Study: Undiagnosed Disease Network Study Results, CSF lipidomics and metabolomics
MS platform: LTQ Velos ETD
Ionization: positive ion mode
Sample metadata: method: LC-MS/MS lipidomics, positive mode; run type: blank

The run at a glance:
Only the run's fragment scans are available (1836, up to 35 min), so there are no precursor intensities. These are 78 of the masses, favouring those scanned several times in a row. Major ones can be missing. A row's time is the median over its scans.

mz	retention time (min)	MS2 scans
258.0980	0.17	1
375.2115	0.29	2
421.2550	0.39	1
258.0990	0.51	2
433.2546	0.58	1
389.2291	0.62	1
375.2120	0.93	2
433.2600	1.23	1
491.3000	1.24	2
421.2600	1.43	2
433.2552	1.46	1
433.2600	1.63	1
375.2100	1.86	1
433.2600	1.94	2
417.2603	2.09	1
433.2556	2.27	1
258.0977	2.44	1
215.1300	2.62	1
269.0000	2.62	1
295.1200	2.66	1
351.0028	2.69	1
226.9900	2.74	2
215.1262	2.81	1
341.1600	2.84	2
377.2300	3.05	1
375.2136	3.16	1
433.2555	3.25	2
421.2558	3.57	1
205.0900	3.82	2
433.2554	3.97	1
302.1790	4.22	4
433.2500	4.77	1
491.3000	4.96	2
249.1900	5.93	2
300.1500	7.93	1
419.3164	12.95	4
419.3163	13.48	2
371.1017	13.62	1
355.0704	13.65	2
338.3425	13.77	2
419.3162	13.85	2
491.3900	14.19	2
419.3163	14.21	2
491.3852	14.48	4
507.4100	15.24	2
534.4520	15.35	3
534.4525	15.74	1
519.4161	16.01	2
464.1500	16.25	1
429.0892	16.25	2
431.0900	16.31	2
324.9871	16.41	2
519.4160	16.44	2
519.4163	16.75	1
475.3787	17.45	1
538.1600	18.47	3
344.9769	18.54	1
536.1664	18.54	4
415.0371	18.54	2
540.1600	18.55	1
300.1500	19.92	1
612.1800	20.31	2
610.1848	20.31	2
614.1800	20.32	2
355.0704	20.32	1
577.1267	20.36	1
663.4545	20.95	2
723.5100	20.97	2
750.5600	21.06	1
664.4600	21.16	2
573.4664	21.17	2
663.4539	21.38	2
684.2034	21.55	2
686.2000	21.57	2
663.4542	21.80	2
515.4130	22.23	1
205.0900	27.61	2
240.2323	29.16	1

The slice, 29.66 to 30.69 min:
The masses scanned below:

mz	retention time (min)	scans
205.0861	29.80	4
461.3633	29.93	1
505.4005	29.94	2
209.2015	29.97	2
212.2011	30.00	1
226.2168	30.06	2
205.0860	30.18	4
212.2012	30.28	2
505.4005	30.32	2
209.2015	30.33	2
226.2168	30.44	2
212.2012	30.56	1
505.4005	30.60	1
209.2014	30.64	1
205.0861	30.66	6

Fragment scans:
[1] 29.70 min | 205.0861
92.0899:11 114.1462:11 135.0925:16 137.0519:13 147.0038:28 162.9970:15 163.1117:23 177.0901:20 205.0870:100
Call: The ion is C12H13O3+. A better scan would help confirm this.

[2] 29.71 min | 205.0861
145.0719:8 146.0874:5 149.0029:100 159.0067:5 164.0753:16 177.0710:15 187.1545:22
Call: The ion is C12H13O3+. A better scan would help confirm this. Much of the strong signal is not assigned to this ion.

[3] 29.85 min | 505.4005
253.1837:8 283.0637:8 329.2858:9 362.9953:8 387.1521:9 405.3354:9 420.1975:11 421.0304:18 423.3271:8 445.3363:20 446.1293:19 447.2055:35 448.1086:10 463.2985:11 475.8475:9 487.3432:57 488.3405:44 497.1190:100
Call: Tentative composition C30H53N2O4+. A better scan would help confirm this.

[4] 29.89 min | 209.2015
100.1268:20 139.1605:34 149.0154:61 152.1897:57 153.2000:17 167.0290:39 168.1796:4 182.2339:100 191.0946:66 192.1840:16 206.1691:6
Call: The ion is C13H25N2+. A better scan would help confirm this.

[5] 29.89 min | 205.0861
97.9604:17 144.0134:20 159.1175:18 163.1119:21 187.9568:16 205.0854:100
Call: Tentative composition C12H13O3+. A better scan would help confirm this.

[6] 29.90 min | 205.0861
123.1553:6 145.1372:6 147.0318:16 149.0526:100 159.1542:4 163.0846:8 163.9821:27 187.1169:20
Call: Tentative composition C12H13O3+. A better scan would help confirm this. Much of the strong signal is not assigned to this ion.

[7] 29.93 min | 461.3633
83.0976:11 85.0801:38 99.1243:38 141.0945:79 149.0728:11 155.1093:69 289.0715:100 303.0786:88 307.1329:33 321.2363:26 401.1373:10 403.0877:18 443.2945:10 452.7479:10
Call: Tentative composition C29H49O4+. Another ion of the same compound would help confirm this. Much of the strong signal is not assigned to this ion.

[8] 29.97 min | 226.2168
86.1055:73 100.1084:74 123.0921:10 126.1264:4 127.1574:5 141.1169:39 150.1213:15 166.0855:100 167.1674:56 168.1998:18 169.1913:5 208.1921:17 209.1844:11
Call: Tentative composition C14H28NO+. A better scan would help confirm this. Much of the strong signal is not assigned to this ion.

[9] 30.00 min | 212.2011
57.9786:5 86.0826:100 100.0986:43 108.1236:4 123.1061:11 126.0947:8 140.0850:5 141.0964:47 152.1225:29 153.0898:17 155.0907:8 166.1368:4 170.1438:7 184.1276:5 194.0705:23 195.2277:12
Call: Tentative composition C13H26NO+. Much of the strong signal is not assigned to this ion.

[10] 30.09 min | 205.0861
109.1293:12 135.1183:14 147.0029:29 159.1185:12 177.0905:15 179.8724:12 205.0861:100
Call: Tentative composition C12H13O3+. A better scan would help confirm this.

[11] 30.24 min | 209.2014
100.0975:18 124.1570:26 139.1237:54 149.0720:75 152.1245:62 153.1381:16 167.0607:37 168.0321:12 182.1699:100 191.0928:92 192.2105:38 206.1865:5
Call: Reads as siloxane background ion. A better scan would help confirm this. (p = 0.88)

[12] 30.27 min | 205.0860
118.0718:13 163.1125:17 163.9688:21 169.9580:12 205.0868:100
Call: The ion is C12H13O3+. A better scan would help confirm this.

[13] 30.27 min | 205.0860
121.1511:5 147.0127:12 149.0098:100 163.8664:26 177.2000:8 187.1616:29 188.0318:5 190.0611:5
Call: The ion is C12H13O3+. A better scan would help confirm this. Much of the strong signal is not assigned to this ion.

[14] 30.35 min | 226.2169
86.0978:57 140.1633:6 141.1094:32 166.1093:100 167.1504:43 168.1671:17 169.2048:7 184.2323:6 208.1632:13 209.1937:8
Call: Tentative composition C14H28NO+. A better scan would help confirm this.

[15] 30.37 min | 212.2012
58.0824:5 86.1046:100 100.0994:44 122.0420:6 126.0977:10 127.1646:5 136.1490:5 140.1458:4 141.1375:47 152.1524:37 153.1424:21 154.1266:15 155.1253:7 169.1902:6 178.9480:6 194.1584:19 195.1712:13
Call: Tentative composition C13H26NO+. Much of the strong signal is not assigned to this ion.

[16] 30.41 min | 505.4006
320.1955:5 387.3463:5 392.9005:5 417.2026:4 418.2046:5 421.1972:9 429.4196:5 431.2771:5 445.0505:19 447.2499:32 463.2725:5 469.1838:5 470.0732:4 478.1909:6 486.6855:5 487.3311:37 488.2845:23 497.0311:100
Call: Tentative composition C30H53N2O4+. A better scan would help confirm this. Much of the strong signal is not assigned to this ion.

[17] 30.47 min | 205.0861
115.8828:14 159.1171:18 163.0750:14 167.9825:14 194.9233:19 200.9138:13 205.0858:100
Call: Tentative composition C12H13O3+. A better scan would help confirm this.

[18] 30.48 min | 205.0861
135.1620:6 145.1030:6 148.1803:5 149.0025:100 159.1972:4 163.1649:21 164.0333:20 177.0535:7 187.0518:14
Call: Tentative composition C12H13O3+. A better scan would help confirm this. Much of the strong signal is not assigned to this ion.

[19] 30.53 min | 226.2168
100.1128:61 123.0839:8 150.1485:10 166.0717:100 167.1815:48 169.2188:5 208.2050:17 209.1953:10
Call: Tentative composition C14H28NO+. A better scan would help confirm this.

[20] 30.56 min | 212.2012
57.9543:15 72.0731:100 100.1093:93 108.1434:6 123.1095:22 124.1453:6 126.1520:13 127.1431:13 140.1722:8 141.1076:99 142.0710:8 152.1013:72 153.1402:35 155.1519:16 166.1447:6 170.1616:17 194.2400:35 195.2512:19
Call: Tentative composition C13H26NO+. Much of the strong signal is not assigned to this ion.

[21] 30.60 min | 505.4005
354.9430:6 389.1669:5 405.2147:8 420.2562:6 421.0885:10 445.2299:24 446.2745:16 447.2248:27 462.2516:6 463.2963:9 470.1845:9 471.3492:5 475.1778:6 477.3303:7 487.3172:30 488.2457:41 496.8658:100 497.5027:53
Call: Tentative composition C30H53N2O4+. A better scan would help confirm this. Much of the strong signal is not assigned to this ion.

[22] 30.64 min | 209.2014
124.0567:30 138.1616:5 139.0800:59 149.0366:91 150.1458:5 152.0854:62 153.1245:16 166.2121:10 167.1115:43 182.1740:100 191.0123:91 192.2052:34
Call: Reads as siloxane background ion. A better scan would help confirm this. (p = 0.93)

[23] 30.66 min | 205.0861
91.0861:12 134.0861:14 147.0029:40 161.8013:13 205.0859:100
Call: Tentative composition C12H13O3+. A better scan would help confirm this.

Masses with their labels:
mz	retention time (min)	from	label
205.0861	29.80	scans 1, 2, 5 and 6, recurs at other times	probably C12H13O3+ (perhaps background, or a peak's tail)
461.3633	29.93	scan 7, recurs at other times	tentatively C29H49O4+ (the spectrum may be mixed) (perhaps background, or a peak's tail)
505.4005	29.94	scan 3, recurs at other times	tentatively C30H53N2O4+ (perhaps background, or a peak's tail)
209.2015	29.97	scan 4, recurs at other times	probably C13H25N2+ (perhaps background, or a peak's tail)
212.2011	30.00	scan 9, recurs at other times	tentatively C13H26NO+ (the spectrum may be mixed) (perhaps background, or a peak's tail)
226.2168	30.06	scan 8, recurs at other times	tentatively C14H28NO+ (the spectrum may be mixed) (perhaps background, or a peak's tail)
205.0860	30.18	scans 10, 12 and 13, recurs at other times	tentatively C12H13O3+ (perhaps background, or a peak's tail)
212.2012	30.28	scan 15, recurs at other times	tentatively C13H26NO+ (the spectrum may be mixed) (perhaps background, or a peak's tail)
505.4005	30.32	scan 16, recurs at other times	tentatively C30H53N2O4+ (the spectrum may be mixed) (perhaps background, or a peak's tail)
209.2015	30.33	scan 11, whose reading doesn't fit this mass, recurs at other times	unlabelled (perhaps background, or a peak's tail)
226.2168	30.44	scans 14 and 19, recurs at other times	tentatively C14H28NO+ (perhaps background, or a peak's tail)
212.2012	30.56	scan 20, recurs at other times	tentatively C13H26NO+ (the spectrum may be mixed) (perhaps background, or a peak's tail)
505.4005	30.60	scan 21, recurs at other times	tentatively C30H53N2O4+ (the spectrum may be mixed) (perhaps background, or a peak's tail)
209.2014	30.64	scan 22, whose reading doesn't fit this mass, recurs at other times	unlabelled (perhaps background, or a peak's tail)
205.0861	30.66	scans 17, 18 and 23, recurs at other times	tentatively C12H13O3+ (perhaps background, or a peak's tail)